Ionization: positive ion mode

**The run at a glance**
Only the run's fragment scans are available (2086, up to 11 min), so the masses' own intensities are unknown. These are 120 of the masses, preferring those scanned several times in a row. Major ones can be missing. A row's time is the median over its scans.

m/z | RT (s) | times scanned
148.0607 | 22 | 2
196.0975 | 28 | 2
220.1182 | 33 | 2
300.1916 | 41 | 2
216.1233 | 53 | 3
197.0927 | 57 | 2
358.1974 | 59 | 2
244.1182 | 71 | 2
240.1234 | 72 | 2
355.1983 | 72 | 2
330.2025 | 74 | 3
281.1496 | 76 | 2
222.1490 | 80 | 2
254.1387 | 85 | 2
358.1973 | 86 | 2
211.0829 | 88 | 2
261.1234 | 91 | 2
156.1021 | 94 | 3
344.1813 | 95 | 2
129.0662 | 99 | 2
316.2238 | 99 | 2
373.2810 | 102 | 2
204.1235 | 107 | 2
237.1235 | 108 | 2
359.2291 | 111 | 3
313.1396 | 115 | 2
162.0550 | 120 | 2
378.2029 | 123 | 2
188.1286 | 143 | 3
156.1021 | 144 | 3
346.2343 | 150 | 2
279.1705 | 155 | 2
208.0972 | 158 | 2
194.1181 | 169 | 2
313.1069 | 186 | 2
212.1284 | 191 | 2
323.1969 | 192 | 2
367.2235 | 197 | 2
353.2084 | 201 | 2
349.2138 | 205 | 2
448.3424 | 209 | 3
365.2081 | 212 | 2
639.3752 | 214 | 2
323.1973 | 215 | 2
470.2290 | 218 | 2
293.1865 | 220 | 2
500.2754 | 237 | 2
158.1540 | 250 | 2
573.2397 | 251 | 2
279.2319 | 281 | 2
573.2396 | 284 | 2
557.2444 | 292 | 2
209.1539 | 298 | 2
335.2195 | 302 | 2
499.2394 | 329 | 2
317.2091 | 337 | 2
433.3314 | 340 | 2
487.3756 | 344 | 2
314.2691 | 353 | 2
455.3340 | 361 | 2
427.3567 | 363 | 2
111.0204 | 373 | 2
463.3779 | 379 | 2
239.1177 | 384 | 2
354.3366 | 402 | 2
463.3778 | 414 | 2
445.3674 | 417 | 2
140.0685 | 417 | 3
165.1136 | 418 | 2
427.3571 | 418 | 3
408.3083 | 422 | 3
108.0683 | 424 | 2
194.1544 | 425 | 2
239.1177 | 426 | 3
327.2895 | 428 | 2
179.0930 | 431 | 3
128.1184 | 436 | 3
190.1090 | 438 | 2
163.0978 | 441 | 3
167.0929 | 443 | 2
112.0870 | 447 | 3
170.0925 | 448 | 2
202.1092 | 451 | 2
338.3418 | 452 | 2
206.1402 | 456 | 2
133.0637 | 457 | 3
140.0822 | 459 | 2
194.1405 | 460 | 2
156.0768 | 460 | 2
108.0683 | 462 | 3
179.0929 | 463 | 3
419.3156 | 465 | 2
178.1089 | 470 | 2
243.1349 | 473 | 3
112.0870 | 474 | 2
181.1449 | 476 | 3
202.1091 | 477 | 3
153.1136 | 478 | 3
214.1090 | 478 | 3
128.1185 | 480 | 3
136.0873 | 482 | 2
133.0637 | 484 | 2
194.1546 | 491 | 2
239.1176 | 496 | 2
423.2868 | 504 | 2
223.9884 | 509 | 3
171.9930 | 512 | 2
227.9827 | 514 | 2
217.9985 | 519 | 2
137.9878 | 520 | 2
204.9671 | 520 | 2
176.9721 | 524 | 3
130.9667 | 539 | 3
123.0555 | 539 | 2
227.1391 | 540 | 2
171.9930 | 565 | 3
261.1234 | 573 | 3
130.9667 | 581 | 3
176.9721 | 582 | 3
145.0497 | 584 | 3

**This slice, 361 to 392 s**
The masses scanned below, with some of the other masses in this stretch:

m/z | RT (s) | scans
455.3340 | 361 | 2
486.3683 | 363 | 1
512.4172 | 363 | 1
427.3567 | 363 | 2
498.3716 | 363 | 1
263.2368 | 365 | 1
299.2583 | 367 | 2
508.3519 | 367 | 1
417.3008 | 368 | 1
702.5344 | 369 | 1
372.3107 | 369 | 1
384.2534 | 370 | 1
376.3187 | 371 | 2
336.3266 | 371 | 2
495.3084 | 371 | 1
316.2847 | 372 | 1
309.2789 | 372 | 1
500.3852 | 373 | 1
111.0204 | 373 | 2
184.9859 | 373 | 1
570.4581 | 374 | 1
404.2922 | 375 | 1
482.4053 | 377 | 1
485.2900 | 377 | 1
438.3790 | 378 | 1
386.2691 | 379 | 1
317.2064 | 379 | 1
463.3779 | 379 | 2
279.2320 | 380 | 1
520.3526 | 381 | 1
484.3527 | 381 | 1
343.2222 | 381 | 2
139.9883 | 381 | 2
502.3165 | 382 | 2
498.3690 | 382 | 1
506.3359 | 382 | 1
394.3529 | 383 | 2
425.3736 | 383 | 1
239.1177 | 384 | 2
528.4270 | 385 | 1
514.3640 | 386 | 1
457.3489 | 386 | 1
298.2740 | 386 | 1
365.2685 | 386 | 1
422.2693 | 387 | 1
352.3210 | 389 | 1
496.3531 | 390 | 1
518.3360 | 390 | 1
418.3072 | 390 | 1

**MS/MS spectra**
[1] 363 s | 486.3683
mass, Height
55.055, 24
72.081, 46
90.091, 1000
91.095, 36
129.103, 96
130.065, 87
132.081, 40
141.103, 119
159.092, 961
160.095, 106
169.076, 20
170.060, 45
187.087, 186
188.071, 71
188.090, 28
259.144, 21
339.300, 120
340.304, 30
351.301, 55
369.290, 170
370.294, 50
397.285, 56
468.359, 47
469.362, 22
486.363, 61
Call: Candidate ion formulas, none certain: C29H48N3O3+, score 0.77. Top candidate: [M+H]+ of C29H47N3O3. Assuming C29H48N3O3+: assigned ions: 468.359 C29H46N3O2+, 397.285 C25H37N2O2+, 369.290 C24H37N2O+, 351.301 C21H39N2O2+, 339.300 C20H39N2O2+, 188.071 C11H10NO2+, 187.087 C11H11N2O+, 170.060 C11H8NO+, 159.092 C10H11N2+, 141.103 C7H13N2O+, 132.081 C9H10N+, 130.065 C9H8N+, 129.103 C6H13N2O+, 90.091 C4H12NO+, 72.081 C4H10N+. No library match.

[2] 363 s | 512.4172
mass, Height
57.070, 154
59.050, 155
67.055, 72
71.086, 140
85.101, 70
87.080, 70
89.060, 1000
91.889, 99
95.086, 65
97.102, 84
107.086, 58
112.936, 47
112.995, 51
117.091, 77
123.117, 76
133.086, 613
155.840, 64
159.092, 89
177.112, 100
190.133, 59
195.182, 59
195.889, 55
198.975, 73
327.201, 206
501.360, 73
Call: Likely formula C26H54O8 ([M+NH4]+, ion C26H58NO8+). Confidence 0.77. Class: Organooxygen compounds.
Structure candidates for C26H54O8 [M+NH4]+, most likely first: Dodecylheptaglycol, CCCCCCCCCCCCOCCOCCOCCOCCOCCOCCOCCO, p=47%; CCCCCCCCCCC(C)OCCOCCOCCOCCOCCOCCOCCO (in silico), p=3%; none of these, p=50%
Peak formulas, by exact mass: m/z 327.201 C14H31O8+ loss of C12H27N; m/z 177.112 C8H17O4+; m/z 133.086 C6H13O3+; m/z 123.117 C9H15+; m/z 117.091 C6H13O2+; m/z 107.086 C8H11+; m/z 97.102 C7H13+; m/z 95.086 C7H11+; m/z 89.060 C4H9O2+; m/z 87.080 C5H11O+; m/z 85.101 C6H13+; m/z 71.086 C5H11+; m/z 67.055 C5H7+; m/z 59.050 C3H7O+; m/z 57.070 C4H9+

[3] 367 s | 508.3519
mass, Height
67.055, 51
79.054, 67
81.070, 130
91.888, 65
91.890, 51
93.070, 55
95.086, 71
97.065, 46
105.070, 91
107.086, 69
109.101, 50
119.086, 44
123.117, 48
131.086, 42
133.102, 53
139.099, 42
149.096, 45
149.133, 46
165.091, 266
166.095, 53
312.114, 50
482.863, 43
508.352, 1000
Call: Low-mass fragments fit 165.091 C10H13O2+, 149.133 C11H17+, 149.096 C10H13O+, 133.102 C10H13+, 131.086 C10H11+, 123.117 C9H15+, 119.086 C9H11+, 109.101 C8H13+, 107.086 C8H11+, 105.070 C8H9+, 97.065 C6H9O+, 95.086 C7H11+, 93.070 C7H9+, 81.070 C6H9+, 79.054 C6H7+, 67.055 C5H7+. No confident formula. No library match.

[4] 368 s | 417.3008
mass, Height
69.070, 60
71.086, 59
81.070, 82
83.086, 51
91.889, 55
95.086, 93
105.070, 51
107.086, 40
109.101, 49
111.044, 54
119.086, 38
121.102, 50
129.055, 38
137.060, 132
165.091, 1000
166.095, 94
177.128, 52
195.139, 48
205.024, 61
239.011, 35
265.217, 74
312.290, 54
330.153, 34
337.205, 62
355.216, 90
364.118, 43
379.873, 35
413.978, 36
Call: Likely formula C26H40O4 ([M+H]+, ion C26H41O4+). A better scan would help confirm this. Confidence 0.79.
Peak formulas, by exact mass: m/z 265.217 C17H29O2+ loss of C9H12O2; m/z 195.139 C12H19O2+; m/z 177.128 C12H17O+; m/z 165.091 C10H13O2+; m/z 137.060 C8H9O2+; m/z 121.102 C9H13+; m/z 111.044 C6H7O2+; m/z 109.101 C8H13+; m/z 107.086 C8H11+; m/z 105.070 C8H9+; m/z 95.086 C7H11+; m/z 83.086 C6H11+; m/z 81.070 C6H9+; m/z 71.086 C5H11+; m/z 69.070 C5H9+

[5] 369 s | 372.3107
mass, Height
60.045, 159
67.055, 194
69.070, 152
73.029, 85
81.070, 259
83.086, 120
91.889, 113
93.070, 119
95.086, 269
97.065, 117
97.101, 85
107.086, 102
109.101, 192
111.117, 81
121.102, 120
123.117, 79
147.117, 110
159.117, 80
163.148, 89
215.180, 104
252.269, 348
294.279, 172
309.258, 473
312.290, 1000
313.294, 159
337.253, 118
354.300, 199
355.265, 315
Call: Ion formula C21H42NO4+; adduct and structure open. Confidence 1.00.
Peak formulas, by exact mass: m/z 354.300 C21H40NO3+ loss of H2O; m/z 312.290 C19H38NO2+ loss of C2H4O2; m/z 294.279 C19H36NO+ loss of C2H6O3; m/z 252.269 C17H34N+ loss of C4H8O4; m/z 163.148 C12H19+; m/z 159.117 C12H15+; m/z 147.117 C11H15+; m/z 123.117 C9H15+; m/z 121.102 C9H13+; m/z 111.117 C8H15+; m/z 109.101 C8H13+; m/z 107.086 C8H11+; m/z 97.101 C7H13+; m/z 97.065 C6H9O+; m/z 95.086 C7H11+; m/z 93.070 C7H9+; m/z 83.086 C6H11+; m/z 81.070 C6H9+; m/z 73.029 C3H5O2+; m/z 69.070 C5H9+; m/z 67.055 C5H7+; m/z 60.045 C2H6NO+

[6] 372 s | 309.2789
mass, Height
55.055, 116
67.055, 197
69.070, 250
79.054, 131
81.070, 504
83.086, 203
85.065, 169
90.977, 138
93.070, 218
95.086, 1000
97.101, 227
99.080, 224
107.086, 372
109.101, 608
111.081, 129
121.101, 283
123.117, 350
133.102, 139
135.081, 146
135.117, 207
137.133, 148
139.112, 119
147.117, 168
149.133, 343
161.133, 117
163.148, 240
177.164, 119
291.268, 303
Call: Ion formula C20H37O2+; adduct and structure open. Confidence 1.00. Class: Fatty Acyls.
Peak formulas, by exact mass: m/z 291.268 C20H35O+ loss of H2O; m/z 177.164 C13H21+ loss of C7H16O2; m/z 163.148 C12H19+ loss of C8H18O2; m/z 161.133 C12H17+; m/z 149.133 C11H17+ loss of C9H20O2; m/z 147.117 C11H15+; m/z 139.112 C9H15O+ loss of C11H22O; m/z 137.133 C10H17+ loss of C10H20O2; m/z 135.117 C10H15+ loss of C10H22O2; m/z 135.081 C9H11O+; m/z 133.102 C10H13+; m/z 123.117 C9H15+ loss of C11H22O2; m/z 121.101 C9H13+ loss of C11H24O2; m/z 111.081 C7H11O+ loss of C13H26O; m/z 109.101 C8H13+; m/z 107.086 C8H11+; m/z 99.080 C6H11O+; m/z 97.101 C7H13+; m/z 95.086 C7H11+; m/z 93.070 C7H9+; m/z 85.065 C5H9O+; m/z 83.086 C6H11+; m/z 81.070 C6H9+; m/z 79.054 C6H7+; m/z 69.070 C5H9+; m/z 67.055 C5H7+; m/z 55.055 C4H7+

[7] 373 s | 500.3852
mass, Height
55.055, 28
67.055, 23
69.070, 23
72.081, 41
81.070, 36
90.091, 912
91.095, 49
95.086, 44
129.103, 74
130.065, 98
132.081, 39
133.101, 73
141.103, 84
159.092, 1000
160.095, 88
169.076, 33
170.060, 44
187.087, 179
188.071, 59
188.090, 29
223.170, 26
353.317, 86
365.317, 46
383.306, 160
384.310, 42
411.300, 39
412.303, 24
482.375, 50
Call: Tentative composition C30H50N3O3+. Confidence 0.87. Class: Carboxylic acids and derivatives.
Peak formulas, by exact mass: m/z 482.375 C30H48N3O2+ loss of H2O; m/z 383.306 C25H39N2O+ loss of C5H11NO2; m/z 365.317 C22H41N2O2+ loss of C8H9NO; m/z 353.317 C21H41N2O2+ loss of C9H9NO; m/z 188.071 C11H10NO2+; m/z 187.087 C11H11N2O+; m/z 170.060 C11H8NO+; m/z 159.092 C10H11N2+; m/z 141.103 C7H13N2O+; m/z 133.101 C10H13+; m/z 130.065 C9H8N+; m/z 129.103 C6H13N2O+; m/z 95.086 C7H11+; m/z 90.091 C4H12NO+; m/z 72.081 C4H10N+

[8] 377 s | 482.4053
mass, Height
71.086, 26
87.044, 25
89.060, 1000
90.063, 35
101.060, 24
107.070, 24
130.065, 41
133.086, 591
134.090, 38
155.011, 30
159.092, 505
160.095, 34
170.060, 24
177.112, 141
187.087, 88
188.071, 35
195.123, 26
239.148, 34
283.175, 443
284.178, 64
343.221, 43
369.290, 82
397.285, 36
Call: Likely formula C25H52O7 ([M+NH4]+, ion C25H56NO7+). Confidence 0.94. Class: Organooxygen compounds.
Structure candidates for C25H52O7 [M+NH4]+, most likely first: CCCCCCCCCCCCCOCCOCCOCCOCCOCCOCCO, p=50%; none of these, p=50%
Peak formulas, by exact mass: m/z 283.175 C12H27O7+ loss of C13H29N

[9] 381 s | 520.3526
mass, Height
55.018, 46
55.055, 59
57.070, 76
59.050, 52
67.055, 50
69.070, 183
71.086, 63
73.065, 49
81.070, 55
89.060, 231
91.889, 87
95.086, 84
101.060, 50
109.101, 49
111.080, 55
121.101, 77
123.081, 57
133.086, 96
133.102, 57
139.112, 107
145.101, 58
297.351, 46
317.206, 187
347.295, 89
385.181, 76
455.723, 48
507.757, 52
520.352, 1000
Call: Likely formula C30H47N3O3 ([M+Na]+, ion C30H47N3NaO3+). This ion alone may not settle the call. Confidence 0.74.
Peak formulas, by exact mass: m/z 520.352 precursor; m/z 347.295 C23H39O2+ loss of C7H8N3NaO; m/z 145.101 C11H13+; m/z 139.112 C9H15O+; m/z 133.102 C10H13+; m/z 123.081 C8H11O+; m/z 121.101 C9H13+; m/z 111.080 C7H11O+; m/z 109.101 C8H13+; m/z 101.060 C5H9O2+; m/z 95.086 C7H11+; m/z 81.070 C6H9+; m/z 73.065 C4H9O+; m/z 71.086 C5H11+; m/z 69.070 C5H9+; m/z 67.055 C5H7+; m/z 59.050 C3H7O+; m/z 57.070 C4H9+; m/z 55.055 C4H7+; m/z 55.018 C3H3O+

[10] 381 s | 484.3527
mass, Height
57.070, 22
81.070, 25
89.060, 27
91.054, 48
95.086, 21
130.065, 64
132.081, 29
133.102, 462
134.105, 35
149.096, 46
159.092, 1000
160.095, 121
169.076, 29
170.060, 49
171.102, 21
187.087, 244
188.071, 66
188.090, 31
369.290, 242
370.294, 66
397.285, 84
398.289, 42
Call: Low-mass fragments fit 159.092 C10H11N2+, 133.102 C10H13+, 130.065 C9H8N+. No confident formula. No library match.

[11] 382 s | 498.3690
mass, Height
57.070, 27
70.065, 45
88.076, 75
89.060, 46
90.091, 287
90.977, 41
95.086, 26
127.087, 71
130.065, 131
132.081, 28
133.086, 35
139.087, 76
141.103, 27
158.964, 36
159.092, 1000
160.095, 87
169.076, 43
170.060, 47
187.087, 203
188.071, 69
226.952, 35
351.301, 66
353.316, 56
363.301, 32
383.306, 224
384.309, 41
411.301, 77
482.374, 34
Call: Appears at about the same time as scan 9, and together they fit one molecule, C30H47N3O3, as [M+Na]+ there and [M+H]+ here. So this ion is probably C30H48N3O3+.
Peak formulas, by exact mass: m/z 411.301 C26H39N2O2+ loss of C4H9NO; m/z 383.306 C25H39N2O+ loss of C5H9NO2; m/z 353.316 C21H41N2O2+ loss of C9H7NO; m/z 351.301 C21H39N2O2+ loss of C9H9NO; m/z 188.071 C11H10NO2+; m/z 187.087 C11H11N2O+; m/z 170.060 C11H8NO+; m/z 169.076 C11H9N2+; m/z 159.092 C10H11N2+; m/z 139.087 C7H11N2O+; m/z 130.065 C9H8N+; m/z 127.087 C6H11N2O+; m/z 90.091 C4H12NO+; m/z 88.076 C4H10NO+; m/z 70.065 C4H8N+

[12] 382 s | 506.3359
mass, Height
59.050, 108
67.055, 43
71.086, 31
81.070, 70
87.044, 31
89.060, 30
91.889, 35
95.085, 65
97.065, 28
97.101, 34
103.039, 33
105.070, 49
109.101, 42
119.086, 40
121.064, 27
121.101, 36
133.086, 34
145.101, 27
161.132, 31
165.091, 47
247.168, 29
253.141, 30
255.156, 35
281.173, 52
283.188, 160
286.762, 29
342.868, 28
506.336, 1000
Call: Low-mass fragments fit 145.101 C11H13+, 133.086 C6H13O3+, 121.101 C9H13+, 121.064 C8H9O+, 119.086 C9H11+, 109.101 C8H13+, 105.070 C8H9+, 103.039 C4H7O3+, 97.101 C7H13+, 97.065 C6H9O+, 95.085 C7H11+, 89.060 C4H9O2+, 87.044 C4H7O2+, 81.070 C6H9+, 71.086 C5H11+, 67.055 C5H7+, 59.050 C3H7O+. No confident formula. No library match.

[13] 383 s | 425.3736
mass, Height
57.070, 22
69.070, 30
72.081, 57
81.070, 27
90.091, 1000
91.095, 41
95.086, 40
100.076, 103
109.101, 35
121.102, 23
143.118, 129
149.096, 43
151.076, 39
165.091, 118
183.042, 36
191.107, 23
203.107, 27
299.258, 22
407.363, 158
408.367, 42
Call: Tentative composition C25H49N2O3+. Confidence 0.85.
Peak formulas, by exact mass: m/z 407.363 C25H47N2O2+ loss of H2O; m/z 165.091 C10H13O2+; m/z 149.096 C10H13O+; m/z 143.118 C7H15N2O+; m/z 100.076 C5H10NO+; m/z 95.086 C7H11+; m/z 90.091 C4H12NO+; m/z 72.081 C4H10N+

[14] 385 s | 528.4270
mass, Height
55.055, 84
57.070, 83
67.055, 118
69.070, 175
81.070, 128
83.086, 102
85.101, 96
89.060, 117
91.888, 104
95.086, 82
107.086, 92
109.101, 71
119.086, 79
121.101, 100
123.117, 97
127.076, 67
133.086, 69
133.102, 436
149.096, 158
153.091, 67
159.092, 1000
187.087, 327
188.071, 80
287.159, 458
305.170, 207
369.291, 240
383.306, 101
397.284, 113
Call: Low-mass fragments fit 159.092 C10H11N2+, 153.091 C9H13O2+, 149.096 C10H13O+, 133.102 C10H13+, 133.086 C6H13O3+, 127.076 C7H11O2+, 123.117 C9H15+, 121.101 C9H13+, 119.086 C9H11+, 109.101 C8H13+, 107.086 C8H11+, 95.086 C7H11+, 89.060 C4H9O2+, 85.101 C6H13+, 83.086 C6H11+, 81.070 C6H9+, 69.070 C5H9+, 67.055 C5H7+, 57.070 C4H9+, 55.055 C4H7+. No confident formula. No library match.

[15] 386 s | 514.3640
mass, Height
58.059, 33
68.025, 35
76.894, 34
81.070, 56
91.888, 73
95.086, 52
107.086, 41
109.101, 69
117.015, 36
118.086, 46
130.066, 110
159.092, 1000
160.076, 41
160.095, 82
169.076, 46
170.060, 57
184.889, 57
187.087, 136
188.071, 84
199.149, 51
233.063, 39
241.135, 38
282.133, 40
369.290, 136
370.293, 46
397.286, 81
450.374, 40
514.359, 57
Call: Likely formula C30H47N3O4 ([M+H]+, ion C30H48N3O4+). Confidence 0.99. Class: Carboxylic acids and derivatives.
Structure candidates for C30H47N3O4 [M+H]+, most likely first: CCCCCCCCCCCCCC(=O)NC(Cc1c[nH]c2ccccc12)C(=O)NC(C(=O)O)C(C)C (in silico), p=13%; CCCCCCCCCCCCCC(=O)NC(C(=O)NC(Cc1c[nH]c2ccccc12)C(=O)O)C(C)C (in silico), p=5%; none of these, p=82%
Peak formulas, by exact mass: m/z 514.359 precursor; m/z 397.286 C25H37N2O2+ loss of C5H11NO2; m/z 369.290 C24H37N2O+ loss of C6H11NO3; m/z 199.149 C15H19+; m/z 188.071 C11H10NO2+; m/z 187.087 C11H11N2O+; m/z 170.060 C11H8NO+; m/z 169.076 C11H9N2+; m/z 160.076 C10H10NO+; m/z 159.092 C10H11N2+; m/z 130.066 C9H8N+; m/z 118.086 C5H12NO2+; m/z 109.101 C8H13+; m/z 107.086 C8H11+; m/z 95.086 C7H11+; m/z 81.070 C6H9+

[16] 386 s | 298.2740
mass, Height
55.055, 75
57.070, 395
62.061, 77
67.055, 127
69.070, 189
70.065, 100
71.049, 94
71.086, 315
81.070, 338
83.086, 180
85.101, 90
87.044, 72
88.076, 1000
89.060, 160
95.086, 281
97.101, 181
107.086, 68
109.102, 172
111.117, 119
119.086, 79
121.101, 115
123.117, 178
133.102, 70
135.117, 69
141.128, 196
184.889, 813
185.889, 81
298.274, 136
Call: Ion formula C18H36NO2+; adduct and structure open. Confidence 1.00.
Peak formulas, by exact mass: m/z 298.274 precursor; m/z 141.128 C9H17O+ loss of C9H19NO; m/z 135.117 C10H15+; m/z 133.102 C10H13+; m/z 123.117 C9H15+ loss of C9H21NO2; m/z 121.101 C9H13+; m/z 119.086 C9H11+; m/z 111.117 C8H15+ loss of C10H21NO2; m/z 109.102 C8H13+ loss of C10H23NO2; m/z 107.086 C8H11+; m/z 97.101 C7H13+; m/z 95.086 C7H11+; m/z 87.044 C4H7O2+; m/z 85.101 C6H13+; m/z 83.086 C6H11+; m/z 81.070 C6H9+; m/z 71.086 C5H11+; m/z 71.049 C4H7O+; m/z 69.070 C5H9+; m/z 67.055 C5H7+; m/z 57.070 C4H9+; m/z 55.055 C4H7+

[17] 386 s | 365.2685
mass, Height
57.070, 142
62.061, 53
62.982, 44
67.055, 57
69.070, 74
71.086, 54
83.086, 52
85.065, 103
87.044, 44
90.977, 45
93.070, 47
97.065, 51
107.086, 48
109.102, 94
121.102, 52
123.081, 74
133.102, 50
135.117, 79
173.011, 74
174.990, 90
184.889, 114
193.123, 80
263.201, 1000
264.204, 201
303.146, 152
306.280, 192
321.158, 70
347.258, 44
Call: Ion formula C22H37O4+; adduct and structure open. Confidence 0.96.
Peak formulas, by exact mass: m/z 347.258 C22H35O3+ loss of H2O; m/z 263.201 C17H27O2+ loss of C5H10O2; m/z 193.123 C12H17O2+ loss of C10H20O2; m/z 135.117 C10H15+; m/z 133.102 C10H13+; m/z 123.081 C8H11O+; m/z 121.102 C9H13+; m/z 109.102 C8H13+; m/z 107.086 C8H11+; m/z 97.065 C6H9O+; m/z 93.070 C7H9+; m/z 87.044 C4H7O2+; m/z 85.065 C5H9O+; m/z 83.086 C6H11+; m/z 71.086 C5H11+; m/z 69.070 C5H9+; m/z 67.055 C5H7+; m/z 57.070 C4H9+

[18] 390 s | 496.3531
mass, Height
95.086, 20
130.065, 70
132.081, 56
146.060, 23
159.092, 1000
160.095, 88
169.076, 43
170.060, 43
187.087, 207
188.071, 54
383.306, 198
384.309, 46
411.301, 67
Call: Tentative composition C30H46N3O3+. Confidence 0.85. Class: Carboxylic acids and derivatives.
Peak formulas, by exact mass: m/z 411.301 C26H39N2O2+ loss of C4H7NO; m/z 383.306 C25H39N2O+ loss of C5H7NO2; m/z 188.071 C11H10NO2+; m/z 187.087 C11H11N2O+; m/z 170.060 C11H8NO+; m/z 169.076 C11H9N2+; m/z 159.092 C10H11N2+; m/z 132.081 C9H10N+; m/z 130.065 C9H8N+

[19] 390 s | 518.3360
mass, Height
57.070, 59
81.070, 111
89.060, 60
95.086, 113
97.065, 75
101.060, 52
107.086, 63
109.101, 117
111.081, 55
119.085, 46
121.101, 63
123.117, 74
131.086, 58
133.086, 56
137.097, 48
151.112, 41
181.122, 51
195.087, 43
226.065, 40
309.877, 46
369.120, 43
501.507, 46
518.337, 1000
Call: Tentative composition C30H45N3NaO3+. Confidence 0.84. Class: Carboxylic acids and derivatives. This ion alone may not settle the call.
Peak formulas, by exact mass: m/z 518.337 precursor; m/z 181.122 C11H17O2+; m/z 151.112 C10H15O+; m/z 137.097 C9H13O+; m/z 131.086 C10H11+; m/z 123.117 C9H15+; m/z 121.101 C9H13+; m/z 119.085 C9H11+; m/z 111.081 C7H11O+; m/z 109.101 C8H13+; m/z 107.086 C8H11+; m/z 101.060 C5H9O2+; m/z 97.065 C6H9O+; m/z 95.086 C7H11+; m/z 81.070 C6H9+; m/z 57.070 C4H9+

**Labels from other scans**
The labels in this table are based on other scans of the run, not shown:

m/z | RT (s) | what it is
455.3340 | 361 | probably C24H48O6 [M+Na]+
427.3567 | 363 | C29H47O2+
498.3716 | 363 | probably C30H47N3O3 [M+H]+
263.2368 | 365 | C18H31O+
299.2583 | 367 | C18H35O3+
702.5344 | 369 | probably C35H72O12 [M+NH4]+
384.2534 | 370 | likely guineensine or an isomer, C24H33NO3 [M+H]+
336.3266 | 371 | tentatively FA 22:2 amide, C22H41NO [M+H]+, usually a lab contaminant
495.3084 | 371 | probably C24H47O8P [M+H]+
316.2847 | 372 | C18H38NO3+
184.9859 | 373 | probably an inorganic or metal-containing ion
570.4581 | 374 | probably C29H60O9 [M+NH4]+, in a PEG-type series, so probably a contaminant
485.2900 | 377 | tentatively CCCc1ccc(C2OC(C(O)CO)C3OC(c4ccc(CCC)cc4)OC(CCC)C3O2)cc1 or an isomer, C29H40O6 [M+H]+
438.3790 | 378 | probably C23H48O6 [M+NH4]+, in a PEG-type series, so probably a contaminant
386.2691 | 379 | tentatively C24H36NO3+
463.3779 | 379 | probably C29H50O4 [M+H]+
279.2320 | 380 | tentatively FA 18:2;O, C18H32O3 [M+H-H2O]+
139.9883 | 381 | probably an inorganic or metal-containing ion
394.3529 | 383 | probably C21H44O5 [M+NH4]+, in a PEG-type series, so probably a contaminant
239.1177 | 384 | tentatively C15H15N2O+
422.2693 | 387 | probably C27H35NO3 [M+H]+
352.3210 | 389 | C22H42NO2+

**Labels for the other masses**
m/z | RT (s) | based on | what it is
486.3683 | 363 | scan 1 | unlabelled
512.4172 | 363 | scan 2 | probably C26H54O8 [M+NH4]+, in a PEG-type series, so probably a contaminant
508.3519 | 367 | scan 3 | unlabelled
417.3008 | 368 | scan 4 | probably C26H40O4 [M+H]+
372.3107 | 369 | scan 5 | C21H42NO4+
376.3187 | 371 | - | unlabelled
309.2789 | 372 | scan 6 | C20H37O2+
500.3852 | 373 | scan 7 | tentatively C30H50N3O3+
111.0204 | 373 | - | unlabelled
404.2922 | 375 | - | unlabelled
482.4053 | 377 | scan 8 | probably C25H52O7 [M+NH4]+, in a PEG-type series, so probably a contaminant
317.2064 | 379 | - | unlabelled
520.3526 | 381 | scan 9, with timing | probably [M+Na]+ of the molecule that gives 498.3690 (C30H47N3O3)
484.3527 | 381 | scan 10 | unlabelled
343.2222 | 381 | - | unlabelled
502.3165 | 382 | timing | probably [M+NH4]+ of the molecule that gives 485.2900 (C29H40O6)
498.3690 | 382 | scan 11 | probably C30H47N3O3 [M+H]+
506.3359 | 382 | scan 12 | unlabelled
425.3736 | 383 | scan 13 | tentatively C25H49N2O3+
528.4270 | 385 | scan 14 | unlabelled
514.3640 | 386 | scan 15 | probably C30H47N3O4 [M+H]+
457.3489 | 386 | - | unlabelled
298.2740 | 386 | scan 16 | C18H36NO2+
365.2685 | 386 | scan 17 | C22H37O4+
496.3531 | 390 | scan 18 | tentatively C30H46N3O3+
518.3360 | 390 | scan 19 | tentatively C30H45N3NaO3+
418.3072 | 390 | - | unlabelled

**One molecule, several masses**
- At 377 s, 2 masses probably come from one molecule, tentatively CCCc1ccc(C2OC(C(O)CO)C3OC(c4ccc(CCC)cc4)OC(CCC)C3O2)cc1 or an isomer (C29H40O6): 485.2900 [M+H]+ and 502.3165 [M+NH4]+.
- At 382 s, 2 masses probably come from one molecule, C30H47N3O3: 498.3690 [M+H]+ and 520.3526 [M+Na]+.